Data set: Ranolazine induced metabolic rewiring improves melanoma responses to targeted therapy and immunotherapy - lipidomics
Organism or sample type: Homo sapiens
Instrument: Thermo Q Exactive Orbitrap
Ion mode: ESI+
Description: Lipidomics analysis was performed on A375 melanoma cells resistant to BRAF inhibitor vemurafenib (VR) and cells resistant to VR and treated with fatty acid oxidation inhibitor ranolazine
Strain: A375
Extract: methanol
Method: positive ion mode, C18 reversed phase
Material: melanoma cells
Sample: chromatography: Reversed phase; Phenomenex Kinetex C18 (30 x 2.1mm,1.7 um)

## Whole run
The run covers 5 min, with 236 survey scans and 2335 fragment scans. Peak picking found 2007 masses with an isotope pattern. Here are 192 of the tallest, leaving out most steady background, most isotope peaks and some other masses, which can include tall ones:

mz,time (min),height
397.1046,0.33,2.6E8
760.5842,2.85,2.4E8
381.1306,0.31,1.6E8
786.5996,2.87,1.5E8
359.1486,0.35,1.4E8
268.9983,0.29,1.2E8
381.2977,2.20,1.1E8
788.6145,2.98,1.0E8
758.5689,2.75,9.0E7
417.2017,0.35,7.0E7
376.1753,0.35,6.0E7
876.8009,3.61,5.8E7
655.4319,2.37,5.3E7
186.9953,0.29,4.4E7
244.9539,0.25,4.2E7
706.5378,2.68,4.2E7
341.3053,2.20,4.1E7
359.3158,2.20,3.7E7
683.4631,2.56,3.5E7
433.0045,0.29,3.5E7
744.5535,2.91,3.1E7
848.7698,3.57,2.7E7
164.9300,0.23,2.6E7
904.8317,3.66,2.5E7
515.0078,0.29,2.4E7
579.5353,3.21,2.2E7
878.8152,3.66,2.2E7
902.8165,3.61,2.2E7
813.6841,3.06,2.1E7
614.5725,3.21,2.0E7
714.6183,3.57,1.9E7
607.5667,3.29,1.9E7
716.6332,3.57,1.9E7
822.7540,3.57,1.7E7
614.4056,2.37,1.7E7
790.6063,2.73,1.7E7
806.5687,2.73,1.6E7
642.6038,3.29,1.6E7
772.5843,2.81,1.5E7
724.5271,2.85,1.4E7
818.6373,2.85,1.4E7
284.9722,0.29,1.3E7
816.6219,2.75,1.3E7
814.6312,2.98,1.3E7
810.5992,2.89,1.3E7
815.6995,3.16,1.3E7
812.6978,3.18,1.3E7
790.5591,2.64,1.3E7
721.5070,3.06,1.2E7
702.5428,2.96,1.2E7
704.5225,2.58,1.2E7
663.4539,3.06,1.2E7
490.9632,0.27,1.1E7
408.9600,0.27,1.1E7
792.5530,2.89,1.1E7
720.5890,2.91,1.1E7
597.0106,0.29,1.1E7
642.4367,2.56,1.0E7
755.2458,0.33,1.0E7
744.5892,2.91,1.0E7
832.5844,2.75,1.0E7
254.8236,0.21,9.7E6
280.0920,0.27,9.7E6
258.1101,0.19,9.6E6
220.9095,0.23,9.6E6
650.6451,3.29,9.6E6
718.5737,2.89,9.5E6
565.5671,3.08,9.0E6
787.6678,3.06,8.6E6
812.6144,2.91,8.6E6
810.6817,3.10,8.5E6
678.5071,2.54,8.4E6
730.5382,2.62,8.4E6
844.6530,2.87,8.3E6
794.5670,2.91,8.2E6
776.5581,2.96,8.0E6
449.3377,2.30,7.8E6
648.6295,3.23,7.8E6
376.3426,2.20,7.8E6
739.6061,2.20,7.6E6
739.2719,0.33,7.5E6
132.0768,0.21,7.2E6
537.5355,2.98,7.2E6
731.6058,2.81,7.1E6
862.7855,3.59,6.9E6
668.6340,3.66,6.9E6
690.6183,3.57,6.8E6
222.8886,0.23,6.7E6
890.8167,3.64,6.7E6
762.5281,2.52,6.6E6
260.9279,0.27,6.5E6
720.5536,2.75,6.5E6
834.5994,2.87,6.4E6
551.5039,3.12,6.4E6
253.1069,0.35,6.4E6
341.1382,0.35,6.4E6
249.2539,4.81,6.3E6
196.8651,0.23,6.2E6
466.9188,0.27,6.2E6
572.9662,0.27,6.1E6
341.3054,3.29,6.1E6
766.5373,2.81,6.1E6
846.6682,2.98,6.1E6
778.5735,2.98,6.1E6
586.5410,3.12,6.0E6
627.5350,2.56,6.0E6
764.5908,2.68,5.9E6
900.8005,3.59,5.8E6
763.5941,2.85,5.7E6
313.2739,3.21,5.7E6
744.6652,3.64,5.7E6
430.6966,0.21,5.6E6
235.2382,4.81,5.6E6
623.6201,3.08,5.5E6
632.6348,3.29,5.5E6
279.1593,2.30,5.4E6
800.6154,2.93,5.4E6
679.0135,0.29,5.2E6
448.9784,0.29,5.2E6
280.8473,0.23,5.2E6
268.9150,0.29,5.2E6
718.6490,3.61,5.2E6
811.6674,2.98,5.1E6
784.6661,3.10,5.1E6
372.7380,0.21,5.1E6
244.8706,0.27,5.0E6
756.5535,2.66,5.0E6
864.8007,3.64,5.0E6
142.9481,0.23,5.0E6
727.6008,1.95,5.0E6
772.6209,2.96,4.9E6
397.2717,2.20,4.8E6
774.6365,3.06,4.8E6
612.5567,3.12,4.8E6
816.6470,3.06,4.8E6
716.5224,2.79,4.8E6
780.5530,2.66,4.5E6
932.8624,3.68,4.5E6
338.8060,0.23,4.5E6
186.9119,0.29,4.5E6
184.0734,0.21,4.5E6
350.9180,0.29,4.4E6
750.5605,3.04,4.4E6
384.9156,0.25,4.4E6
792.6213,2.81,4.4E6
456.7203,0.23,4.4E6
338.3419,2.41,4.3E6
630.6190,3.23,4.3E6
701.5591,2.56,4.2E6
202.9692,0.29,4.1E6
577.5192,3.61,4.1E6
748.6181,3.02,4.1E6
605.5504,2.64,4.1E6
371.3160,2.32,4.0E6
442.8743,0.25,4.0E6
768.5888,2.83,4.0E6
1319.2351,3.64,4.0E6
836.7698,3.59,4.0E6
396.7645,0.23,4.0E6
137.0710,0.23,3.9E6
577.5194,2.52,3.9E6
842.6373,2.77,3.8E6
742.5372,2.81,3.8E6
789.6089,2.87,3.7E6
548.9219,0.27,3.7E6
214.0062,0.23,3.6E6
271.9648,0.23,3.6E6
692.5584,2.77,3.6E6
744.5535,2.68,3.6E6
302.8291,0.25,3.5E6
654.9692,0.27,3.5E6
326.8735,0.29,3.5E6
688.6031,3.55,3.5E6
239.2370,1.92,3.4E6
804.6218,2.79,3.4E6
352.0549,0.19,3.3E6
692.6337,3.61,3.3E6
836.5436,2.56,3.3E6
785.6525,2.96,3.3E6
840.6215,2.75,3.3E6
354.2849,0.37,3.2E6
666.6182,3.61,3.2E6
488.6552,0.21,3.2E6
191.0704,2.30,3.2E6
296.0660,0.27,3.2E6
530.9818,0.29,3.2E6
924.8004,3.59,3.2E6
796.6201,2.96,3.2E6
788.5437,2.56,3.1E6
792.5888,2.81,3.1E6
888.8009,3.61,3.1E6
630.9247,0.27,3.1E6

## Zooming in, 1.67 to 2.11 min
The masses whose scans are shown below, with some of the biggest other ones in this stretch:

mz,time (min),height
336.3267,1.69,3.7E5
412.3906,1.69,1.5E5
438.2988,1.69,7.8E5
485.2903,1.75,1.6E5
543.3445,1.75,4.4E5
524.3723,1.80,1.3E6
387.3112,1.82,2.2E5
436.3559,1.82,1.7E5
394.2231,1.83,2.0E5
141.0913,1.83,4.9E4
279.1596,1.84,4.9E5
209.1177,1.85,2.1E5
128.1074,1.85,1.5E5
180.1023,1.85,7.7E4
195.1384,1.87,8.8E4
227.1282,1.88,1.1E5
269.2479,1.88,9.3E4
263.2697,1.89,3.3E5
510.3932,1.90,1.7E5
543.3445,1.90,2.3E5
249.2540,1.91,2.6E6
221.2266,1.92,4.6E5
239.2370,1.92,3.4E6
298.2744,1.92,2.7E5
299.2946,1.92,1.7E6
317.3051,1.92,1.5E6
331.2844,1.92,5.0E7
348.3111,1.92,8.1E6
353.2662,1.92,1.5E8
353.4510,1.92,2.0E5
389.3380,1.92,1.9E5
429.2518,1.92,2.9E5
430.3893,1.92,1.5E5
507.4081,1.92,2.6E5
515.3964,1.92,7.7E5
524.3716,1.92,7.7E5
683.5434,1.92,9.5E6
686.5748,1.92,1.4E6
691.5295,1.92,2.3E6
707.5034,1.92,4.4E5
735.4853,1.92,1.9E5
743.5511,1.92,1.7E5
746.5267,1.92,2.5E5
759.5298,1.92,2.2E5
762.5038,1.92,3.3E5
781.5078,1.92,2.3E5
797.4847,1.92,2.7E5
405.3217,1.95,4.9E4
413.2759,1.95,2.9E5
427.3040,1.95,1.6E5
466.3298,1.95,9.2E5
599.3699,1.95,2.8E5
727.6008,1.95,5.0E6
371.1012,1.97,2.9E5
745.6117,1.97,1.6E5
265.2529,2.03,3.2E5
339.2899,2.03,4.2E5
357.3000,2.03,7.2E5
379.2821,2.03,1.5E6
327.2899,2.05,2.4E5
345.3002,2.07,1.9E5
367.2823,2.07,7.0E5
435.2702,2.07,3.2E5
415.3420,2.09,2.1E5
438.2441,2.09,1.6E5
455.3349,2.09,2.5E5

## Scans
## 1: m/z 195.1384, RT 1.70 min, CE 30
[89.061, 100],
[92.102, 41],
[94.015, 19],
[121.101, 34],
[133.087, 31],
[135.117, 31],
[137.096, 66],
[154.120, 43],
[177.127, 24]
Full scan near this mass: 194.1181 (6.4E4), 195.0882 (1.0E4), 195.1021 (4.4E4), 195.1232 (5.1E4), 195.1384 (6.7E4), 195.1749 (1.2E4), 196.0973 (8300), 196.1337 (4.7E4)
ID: Ion C12H19O2+, likely [M+H]+ of C12H18O2; structure open. Estimated probability 0.97.
Annotated peaks:
  m/z 121.101 C9H13+
  m/z 135.117 C10H15+
  m/z 137.096 C9H13O+
Candidates for C12H18O2 [M+H]+, with the chance of each:
  C=C(C)C1CC=C(C)C(OC(C)=O)C1 10%
  none of these 90%

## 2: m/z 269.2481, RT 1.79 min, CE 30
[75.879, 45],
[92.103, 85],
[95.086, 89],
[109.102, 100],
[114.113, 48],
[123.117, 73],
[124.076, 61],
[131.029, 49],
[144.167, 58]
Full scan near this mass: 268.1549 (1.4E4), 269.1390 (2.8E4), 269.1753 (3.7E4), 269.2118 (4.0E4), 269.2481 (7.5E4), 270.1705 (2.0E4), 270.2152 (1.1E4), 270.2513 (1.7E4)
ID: Ion formula probably C17H33O2+. Some main peaks are unassigned, so the spectrum may be mixed. The spectrum may be mixed.

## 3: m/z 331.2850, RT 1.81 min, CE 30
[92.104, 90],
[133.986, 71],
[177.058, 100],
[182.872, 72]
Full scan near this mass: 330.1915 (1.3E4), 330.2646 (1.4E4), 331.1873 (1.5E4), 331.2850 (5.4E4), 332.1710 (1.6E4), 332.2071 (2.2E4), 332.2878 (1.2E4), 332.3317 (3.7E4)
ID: Ion formula C19H39O4+; adduct and structure open. A better scan would help confirm this. Some main peaks are unassigned, so the spectrum may be mixed. The spectrum may be mixed.

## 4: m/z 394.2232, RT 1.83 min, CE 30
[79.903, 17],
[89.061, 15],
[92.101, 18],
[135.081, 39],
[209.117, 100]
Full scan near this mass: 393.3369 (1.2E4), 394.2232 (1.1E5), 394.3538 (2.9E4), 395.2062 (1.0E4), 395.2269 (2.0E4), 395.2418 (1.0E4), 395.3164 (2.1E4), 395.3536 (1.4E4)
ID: Ion formula C21H32NO6+; adduct and structure open. A better scan would help confirm this.

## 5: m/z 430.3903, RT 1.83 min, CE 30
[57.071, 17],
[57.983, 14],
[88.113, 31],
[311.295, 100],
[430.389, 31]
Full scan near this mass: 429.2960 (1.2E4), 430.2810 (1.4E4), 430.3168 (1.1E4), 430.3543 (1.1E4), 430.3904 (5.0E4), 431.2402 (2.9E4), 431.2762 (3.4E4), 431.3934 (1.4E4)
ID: Ion formula probably C25H52NO4+. A better scan would help confirm this. Estimated probability 0.72. The spectrum may be mixed.
Annotated peaks:
  m/z 57.071 C4H9+
  m/z 88.113 C5H14N+
  m/z 311.295 C20H39O2+
  m/z 430.389 C25H52NO4+ precursor

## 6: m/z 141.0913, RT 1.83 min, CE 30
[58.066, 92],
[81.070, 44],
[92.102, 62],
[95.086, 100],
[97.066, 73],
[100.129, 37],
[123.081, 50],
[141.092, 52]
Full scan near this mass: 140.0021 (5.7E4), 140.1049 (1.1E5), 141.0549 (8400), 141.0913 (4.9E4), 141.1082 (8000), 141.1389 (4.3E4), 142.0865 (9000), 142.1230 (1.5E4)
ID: Ion C8H13O2+, likely [M+H]+ of C8H12O2; structure open. Estimated probability 0.79. The spectrum may be mixed.
Annotated peaks:
  m/z 81.070 C6H9+
  m/z 95.086 C7H11+
  m/z 97.066 C6H9O+
  m/z 123.081 C8H11O+
  m/z 141.092 C8H13O2+ precursor

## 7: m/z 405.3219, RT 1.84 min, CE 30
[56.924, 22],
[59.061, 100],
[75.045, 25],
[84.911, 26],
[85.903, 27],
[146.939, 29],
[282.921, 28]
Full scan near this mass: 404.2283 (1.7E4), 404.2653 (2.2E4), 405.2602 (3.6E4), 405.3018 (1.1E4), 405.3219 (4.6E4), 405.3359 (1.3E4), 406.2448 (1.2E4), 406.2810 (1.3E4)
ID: By mass alone: 75.045 C3H7O2+, 59.061 C2H7N2+. Tentative formulas, best first: C23H41N4O2+, score 0.12. The spectrum may be mixed.

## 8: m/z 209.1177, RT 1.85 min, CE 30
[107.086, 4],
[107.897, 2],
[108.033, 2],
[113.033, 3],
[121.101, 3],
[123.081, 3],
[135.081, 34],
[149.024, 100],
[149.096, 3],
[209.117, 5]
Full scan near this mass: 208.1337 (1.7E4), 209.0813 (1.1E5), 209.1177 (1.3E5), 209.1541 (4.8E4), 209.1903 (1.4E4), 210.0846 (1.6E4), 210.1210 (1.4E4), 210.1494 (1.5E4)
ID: Ion formula C12H17O3+; adduct and structure open. Some main peaks are unassigned, so the spectrum may be mixed. The spectrum may be mixed.

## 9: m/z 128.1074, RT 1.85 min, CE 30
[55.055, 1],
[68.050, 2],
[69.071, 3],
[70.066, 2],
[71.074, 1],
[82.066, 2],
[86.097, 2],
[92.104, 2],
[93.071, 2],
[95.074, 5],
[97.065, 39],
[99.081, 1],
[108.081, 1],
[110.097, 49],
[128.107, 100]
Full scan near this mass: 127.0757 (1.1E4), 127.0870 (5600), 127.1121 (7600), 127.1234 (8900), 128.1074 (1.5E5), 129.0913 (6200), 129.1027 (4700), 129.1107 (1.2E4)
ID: Ion C7H14NO+, likely [M+H]+ of C7H13NO; structure open. Estimated probability 0.91.
Annotated peaks:
  m/z 69.071 C5H9+
  m/z 70.066 C4H8N+
  m/z 82.066 C5H8N+
  m/z 86.097 C5H12N+
  m/z 97.065 C6H9O+
  m/z 110.097 C7H12N+
  m/z 128.107 C7H14NO+ precursor
Candidates for C7H13NO [M+H]+, with the chance of each:
  5-methyliminohexan-2-one, CN=C(C)CCC(C)=O 21%
  none of these 79%

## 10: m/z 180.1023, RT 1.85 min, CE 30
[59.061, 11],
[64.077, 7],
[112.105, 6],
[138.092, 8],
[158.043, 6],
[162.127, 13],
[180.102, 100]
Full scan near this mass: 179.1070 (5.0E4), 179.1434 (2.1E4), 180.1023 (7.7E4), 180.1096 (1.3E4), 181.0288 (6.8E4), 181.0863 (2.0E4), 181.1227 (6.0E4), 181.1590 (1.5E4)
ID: Ion formula probably C10H14NO2+.

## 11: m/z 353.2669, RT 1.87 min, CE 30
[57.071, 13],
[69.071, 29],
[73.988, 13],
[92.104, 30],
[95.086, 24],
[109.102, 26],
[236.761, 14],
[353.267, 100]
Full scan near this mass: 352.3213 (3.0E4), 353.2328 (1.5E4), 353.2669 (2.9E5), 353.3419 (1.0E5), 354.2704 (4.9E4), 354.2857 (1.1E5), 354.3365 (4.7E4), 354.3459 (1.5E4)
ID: Elutes with scan 3, and together they fit one molecule, C19H38O4, as [M+H]+ there and [M+Na]+ here. So this ion is probably C19H38NaO4+.
Annotated peaks:
  m/z 57.071 C4H9+
  m/z 69.071 C5H9+
  m/z 95.086 C7H11+
  m/z 109.102 C8H13+
  m/z 353.267 C19H38NaO4+ precursor

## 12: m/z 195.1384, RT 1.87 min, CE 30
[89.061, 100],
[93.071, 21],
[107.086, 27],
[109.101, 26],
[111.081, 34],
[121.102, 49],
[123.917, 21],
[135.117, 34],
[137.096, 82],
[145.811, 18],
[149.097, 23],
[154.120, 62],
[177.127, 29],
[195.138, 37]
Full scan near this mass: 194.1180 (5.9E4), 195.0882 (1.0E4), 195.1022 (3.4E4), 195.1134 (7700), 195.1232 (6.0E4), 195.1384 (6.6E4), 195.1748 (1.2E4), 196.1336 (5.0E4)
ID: Ion C12H19O2+, likely [M+H]+ of C12H18O2; structure open. Estimated probability 0.95.
Annotated peaks:
  m/z 93.071 C7H9+
  m/z 107.086 C8H11+
  m/z 109.101 C8H13+
  m/z 111.081 C7H11O+
  m/z 121.102 C9H13+
  m/z 135.117 C10H15+
  m/z 137.096 C9H13O+
  m/z 149.097 C10H13O+
  m/z 195.138 C12H19O2+ precursor
Candidates for C12H18O2 [M+H]+, with the chance of each:
  C=C(C)C1CC=C(C)C(OC(C)=O)C1 10%
  none of these 90%

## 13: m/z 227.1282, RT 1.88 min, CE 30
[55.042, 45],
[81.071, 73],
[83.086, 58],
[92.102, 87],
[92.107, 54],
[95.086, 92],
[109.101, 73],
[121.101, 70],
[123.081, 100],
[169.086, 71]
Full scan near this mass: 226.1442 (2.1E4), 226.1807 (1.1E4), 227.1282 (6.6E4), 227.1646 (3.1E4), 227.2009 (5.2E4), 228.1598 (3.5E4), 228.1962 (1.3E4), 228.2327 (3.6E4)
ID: Ion C12H19O4+, likely [M+H]+ of C12H18O4; structure open. Estimated probability 0.85. The spectrum may be mixed.
Annotated peaks:
  m/z 81.071 C6H9+
  m/z 83.086 C6H11+
  m/z 95.086 C7H11+
  m/z 109.101 C8H13+
  m/z 121.101 C9H13+
  m/z 123.081 C8H11O+
  m/z 169.086 C9H13O3+
Candidates for C12H18O4 [M+H]+, with the chance of each:
  bis(prop-2-enyl) hexanedioate, C=CCOC(=O)CCCCC(=O)OCC=C 40%
  bis(prop-2-enyl) 2-propylpropanedioate, C=CCOC(=O)C(CCC)C(=O)OCC=C 7%
  none of these 53%

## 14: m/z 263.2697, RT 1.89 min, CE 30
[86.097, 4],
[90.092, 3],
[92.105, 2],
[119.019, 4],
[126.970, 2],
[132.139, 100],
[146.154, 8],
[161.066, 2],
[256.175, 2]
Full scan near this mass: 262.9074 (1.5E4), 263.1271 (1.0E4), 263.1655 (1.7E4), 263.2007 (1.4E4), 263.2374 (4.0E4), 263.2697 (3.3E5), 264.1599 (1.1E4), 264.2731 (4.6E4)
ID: Ion formula probably C14H35N2O2+. A better scan would help confirm this. Estimated probability 0.82.
Annotated peaks:
  m/z 86.097 C5H12N+
  m/z 132.139 C7H18NO+
  m/z 146.154 C8H20NO+

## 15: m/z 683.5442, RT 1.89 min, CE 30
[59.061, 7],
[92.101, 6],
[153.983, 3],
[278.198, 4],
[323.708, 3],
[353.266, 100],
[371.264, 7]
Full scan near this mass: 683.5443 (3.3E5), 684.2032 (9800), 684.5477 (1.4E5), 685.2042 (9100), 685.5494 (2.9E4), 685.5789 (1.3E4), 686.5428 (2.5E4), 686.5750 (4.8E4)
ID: Elutes with scan 3, and the two masses fit one molecule, C19H38O4, as [M+H]+ there and [2M+Na]+ here. So this ion is probably C38H76NaO8+.

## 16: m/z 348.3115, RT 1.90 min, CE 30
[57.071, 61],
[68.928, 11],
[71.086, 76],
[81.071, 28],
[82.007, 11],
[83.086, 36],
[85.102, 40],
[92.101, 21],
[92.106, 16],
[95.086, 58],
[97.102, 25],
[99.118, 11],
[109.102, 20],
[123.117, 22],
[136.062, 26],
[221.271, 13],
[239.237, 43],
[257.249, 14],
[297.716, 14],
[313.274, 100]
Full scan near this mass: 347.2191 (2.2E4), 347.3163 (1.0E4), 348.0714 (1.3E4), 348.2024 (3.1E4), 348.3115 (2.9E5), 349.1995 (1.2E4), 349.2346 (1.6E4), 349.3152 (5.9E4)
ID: Ion formula C19H42NO4+; adduct and structure open. Estimated probability 1.00. Likely class: Glycerolipids.
Annotated peaks:
  m/z 57.071 C4H9+
  m/z 71.086 C5H11+
  m/z 81.071 C6H9+
  m/z 83.086 C6H11+
  m/z 85.102 C6H13+
  m/z 95.086 C7H11+
  m/z 97.102 C7H13+
  m/z 99.118 C7H15+
  m/z 109.102 C8H13+
  m/z 123.117 C9H15+
  m/z 257.249 C16H33O2+

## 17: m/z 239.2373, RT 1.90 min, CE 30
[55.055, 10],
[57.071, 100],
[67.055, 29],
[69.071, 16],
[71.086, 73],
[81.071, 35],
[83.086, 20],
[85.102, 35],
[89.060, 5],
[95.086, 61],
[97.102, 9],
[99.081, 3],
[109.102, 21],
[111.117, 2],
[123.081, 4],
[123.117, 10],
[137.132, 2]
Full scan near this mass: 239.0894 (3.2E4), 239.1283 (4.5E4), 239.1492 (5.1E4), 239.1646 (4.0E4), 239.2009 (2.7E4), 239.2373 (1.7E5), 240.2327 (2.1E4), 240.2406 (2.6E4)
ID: Ion formula C16H31O+; adduct and structure open. Estimated probability 1.00.
Annotated peaks:
  m/z 55.055 C4H7+
  m/z 57.071 C4H9+
  m/z 67.055 C5H7+
  m/z 69.071 C5H9+
  m/z 71.086 C5H11+
  m/z 81.071 C6H9+
  m/z 83.086 C6H11+
  m/z 85.102 C6H13+
  m/z 95.086 C7H11+
  m/z 97.102 C7H13+
  m/z 109.102 C8H13+
  m/z 123.117 C9H15+

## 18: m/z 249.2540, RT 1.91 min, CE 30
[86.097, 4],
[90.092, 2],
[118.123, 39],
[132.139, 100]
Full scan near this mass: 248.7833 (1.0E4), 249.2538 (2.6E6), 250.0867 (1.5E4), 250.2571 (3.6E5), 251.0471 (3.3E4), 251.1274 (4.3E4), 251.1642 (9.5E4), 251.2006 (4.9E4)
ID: By mass alone: 132.139 C7H18NO+, 118.123 C6H16NO+.

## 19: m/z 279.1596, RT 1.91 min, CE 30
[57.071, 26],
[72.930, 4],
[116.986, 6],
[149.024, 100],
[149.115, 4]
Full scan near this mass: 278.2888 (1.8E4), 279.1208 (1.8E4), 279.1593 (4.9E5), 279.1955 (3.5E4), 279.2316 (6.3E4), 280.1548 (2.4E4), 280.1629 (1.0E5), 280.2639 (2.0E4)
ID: [M+H]+ of C16H22O4; a weak lead is Diisobutyl phthalate, CC(C)COC(=O)c1ccccc1C(=O)OCC(C)C or something close to it. Estimated probability 0.52.
Annotated peaks:
  m/z 57.071 C4H9+
  m/z 149.024 C8H5O3+

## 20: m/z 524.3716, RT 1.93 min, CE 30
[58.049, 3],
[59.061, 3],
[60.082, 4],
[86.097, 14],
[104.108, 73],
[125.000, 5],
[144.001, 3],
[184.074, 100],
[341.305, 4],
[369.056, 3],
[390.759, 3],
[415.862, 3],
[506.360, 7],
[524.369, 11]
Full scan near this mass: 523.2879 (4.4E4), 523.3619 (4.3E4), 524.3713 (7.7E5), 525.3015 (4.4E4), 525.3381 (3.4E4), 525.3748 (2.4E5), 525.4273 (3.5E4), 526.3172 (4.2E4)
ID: lysophosphatidylcholine; LPC 18:0; C26H54NO7P; [M+H]+.
Annotated peaks:
  m/z 86.097 C5H12N+
  m/z 104.108 C5H14NO+
  m/z 125.000 C2H6O4P+
  m/z 184.074 C5H15NO4P+
  m/z 524.369 C26H55NO7P+ precursor

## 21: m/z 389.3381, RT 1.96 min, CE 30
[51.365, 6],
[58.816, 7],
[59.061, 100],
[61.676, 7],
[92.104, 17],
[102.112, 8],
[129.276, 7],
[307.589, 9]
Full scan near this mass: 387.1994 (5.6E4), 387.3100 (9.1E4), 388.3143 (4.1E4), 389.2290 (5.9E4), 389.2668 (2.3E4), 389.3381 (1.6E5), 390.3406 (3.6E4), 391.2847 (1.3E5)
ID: Ion formula C21H45N2O4+; adduct and structure open. Another ion of the same compound would help confirm this. Estimated probability 0.95.
Annotated peaks:
  m/z 59.061 C2H7N2+

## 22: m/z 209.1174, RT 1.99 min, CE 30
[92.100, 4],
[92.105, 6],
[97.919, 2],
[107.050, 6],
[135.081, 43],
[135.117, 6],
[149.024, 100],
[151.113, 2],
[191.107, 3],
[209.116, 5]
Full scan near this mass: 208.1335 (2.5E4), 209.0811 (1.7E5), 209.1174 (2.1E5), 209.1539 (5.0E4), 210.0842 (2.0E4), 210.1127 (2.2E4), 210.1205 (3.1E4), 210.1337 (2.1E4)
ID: Ion formula C12H17O3+; adduct and structure open. Possibly formed in the source. Some main peaks are unassigned, so the spectrum may be mixed. The spectrum may be mixed.

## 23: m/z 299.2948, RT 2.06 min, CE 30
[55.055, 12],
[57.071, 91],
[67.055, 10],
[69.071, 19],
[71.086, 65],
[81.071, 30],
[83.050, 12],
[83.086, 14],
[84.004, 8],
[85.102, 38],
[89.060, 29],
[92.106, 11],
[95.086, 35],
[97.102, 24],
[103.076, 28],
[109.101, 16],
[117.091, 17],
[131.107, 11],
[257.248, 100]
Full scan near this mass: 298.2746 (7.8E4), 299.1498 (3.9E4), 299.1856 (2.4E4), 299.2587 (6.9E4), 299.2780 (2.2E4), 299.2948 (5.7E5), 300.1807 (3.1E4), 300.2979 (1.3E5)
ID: Ion C19H39O2+, likely [M+H]+ of C19H38O2; structure open. Estimated probability 0.94. Likely class: Fatty Acyls.
Annotated peaks:
  m/z 55.055 C4H7+
  m/z 57.071 C4H9+
  m/z 67.055 C5H7+
  m/z 69.071 C5H9+
  m/z 71.086 C5H11+
  m/z 81.071 C6H9+
  m/z 83.050 C5H7O+
  m/z 83.086 C6H11+
  m/z 85.102 C6H13+
  m/z 95.086 C7H11+
  m/z 97.102 C7H13+
  m/z 103.076 C5H11O2+
  m/z 109.101 C8H13+
  m/z 117.091 C6H13O2+
  m/z 131.107 C7H15O2+

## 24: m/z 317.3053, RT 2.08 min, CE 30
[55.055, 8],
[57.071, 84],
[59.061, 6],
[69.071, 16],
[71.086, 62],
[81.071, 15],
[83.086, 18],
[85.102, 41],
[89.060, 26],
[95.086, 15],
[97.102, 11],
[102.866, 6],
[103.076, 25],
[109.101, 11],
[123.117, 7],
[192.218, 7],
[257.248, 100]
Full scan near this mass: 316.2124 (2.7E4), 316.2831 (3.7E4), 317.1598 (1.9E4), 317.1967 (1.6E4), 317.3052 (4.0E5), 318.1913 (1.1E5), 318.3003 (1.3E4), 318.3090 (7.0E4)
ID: Ion formula probably C19H41O3+. Estimated probability 0.53.
Annotated peaks:
  m/z 55.055 C4H7+
  m/z 57.071 C4H9+
  m/z 69.071 C5H9+
  m/z 71.086 C5H11+
  m/z 81.071 C6H9+
  m/z 83.086 C6H11+
  m/z 85.102 C6H13+
  m/z 95.086 C7H11+
  m/z 97.102 C7H13+
  m/z 103.076 C5H11O2+
  m/z 109.101 C8H13+
  m/z 123.117 C9H15+

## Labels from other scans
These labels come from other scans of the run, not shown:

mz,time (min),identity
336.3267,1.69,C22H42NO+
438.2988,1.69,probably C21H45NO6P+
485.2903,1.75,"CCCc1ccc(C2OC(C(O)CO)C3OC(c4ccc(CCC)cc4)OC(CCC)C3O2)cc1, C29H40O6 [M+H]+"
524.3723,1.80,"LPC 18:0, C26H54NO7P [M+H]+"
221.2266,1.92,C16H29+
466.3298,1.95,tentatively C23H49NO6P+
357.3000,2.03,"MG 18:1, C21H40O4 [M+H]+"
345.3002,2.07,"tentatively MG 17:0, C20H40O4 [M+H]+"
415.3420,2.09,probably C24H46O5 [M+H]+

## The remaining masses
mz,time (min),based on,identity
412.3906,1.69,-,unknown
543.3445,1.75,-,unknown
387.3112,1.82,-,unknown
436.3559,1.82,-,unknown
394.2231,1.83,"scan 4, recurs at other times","probably C21H32NO6+ (perhaps background, or a peak's tail)"
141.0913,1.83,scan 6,probably C8H12O2 [M+H]+ (the spectrum may be mixed)
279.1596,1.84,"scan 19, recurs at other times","tentatively Diisobutyl phthalate or an isomer, C16H22O4 [M+H]+, usually a lab contaminant (perhaps background, or a peak's tail)"
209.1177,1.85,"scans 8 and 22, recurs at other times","probably C12H17O3+ (the spectrum may be mixed) (perhaps background, or a peak's tail)"
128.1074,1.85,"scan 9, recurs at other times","probably C7H13NO [M+H]+ (perhaps background, or a peak's tail)"
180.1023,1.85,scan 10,tentatively C10H14NO2+
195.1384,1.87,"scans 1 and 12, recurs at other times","probably C12H18O2 [M+H]+ (perhaps background, or a peak's tail)"
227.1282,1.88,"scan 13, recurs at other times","probably C12H18O4 [M+H]+ (the spectrum may be mixed) (perhaps background, or a peak's tail)"
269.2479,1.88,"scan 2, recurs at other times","tentatively C17H33O2+ (the spectrum may be mixed) (perhaps background, or a peak's tail)"
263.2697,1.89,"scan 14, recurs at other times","tentatively C14H35N2O2+ (perhaps background, or a peak's tail)"
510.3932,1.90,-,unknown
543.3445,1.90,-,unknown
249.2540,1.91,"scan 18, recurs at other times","unknown (perhaps background, or a peak's tail)"
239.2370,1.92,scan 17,C16H31O+
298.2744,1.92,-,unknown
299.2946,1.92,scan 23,probably C19H38O2 [M+H]+
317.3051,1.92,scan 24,tentatively C19H41O3+
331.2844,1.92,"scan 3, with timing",probably [M+H]+ of the molecule that gives 353.2662 (C19H38O4)
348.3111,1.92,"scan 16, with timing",probably [M+NH4]+ of the molecule that gives 353.2662 (C19H38O4)
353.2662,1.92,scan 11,"probably C19H38NaO4+, which with 331.2844, 348.3111 and 683.5434 fits [M+Na]+ of C19H38O4"
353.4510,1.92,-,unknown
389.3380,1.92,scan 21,probably C21H45N2O4+
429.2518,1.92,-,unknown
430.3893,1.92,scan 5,tentatively C25H52NO4+ (the spectrum may be mixed)
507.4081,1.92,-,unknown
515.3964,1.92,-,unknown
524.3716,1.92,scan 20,"LPC 18:0, C26H54NO7P [M+H]+"
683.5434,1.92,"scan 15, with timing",probably [2M+Na]+ of the molecule that gives 353.2662 (C19H38O4)
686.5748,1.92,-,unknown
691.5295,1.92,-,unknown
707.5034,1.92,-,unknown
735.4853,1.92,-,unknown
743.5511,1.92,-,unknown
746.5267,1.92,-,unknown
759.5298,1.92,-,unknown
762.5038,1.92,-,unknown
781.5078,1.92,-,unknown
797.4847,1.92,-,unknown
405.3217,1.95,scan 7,unknown
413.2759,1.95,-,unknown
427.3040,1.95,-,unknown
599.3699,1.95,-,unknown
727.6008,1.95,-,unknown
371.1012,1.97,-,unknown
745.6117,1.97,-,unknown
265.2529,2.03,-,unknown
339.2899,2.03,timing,probably [M+H-H2O]+ of the molecule that gives 357.3000 (MG 18:1)
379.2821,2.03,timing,probably [M+Na]+ of the molecule that gives 357.3000 (MG 18:1)
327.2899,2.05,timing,probably [M+H-H2O]+ of the molecule that gives 345.3002 (tentatively MG 17:0)
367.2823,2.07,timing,probably [M+Na]+ of the molecule that gives 345.3002 (tentatively MG 17:0)
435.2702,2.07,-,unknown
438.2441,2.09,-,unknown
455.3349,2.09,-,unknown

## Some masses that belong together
- At 1.92 min, 4 masses probably come from one molecule, C19H38O4: 353.2662 [M+Na]+, 331.2844 [M+H]+, 348.3111 [M+NH4]+ and 683.5434 [2M+Na]+.
- At 2.03 min, 3 masses probably come from one molecule, MG 18:1 (C21H40O4): 357.3000 [M+H]+, 379.2821 [M+Na]+ and 339.2899 [M+H-H2O]+.
- At 2.07 min, 3 masses probably come from one molecule, tentatively MG 17:0 (C20H40O4): 345.3002 [M+H]+, 367.2823 [M+Na]+ and 327.2899 [M+H-H2O]+.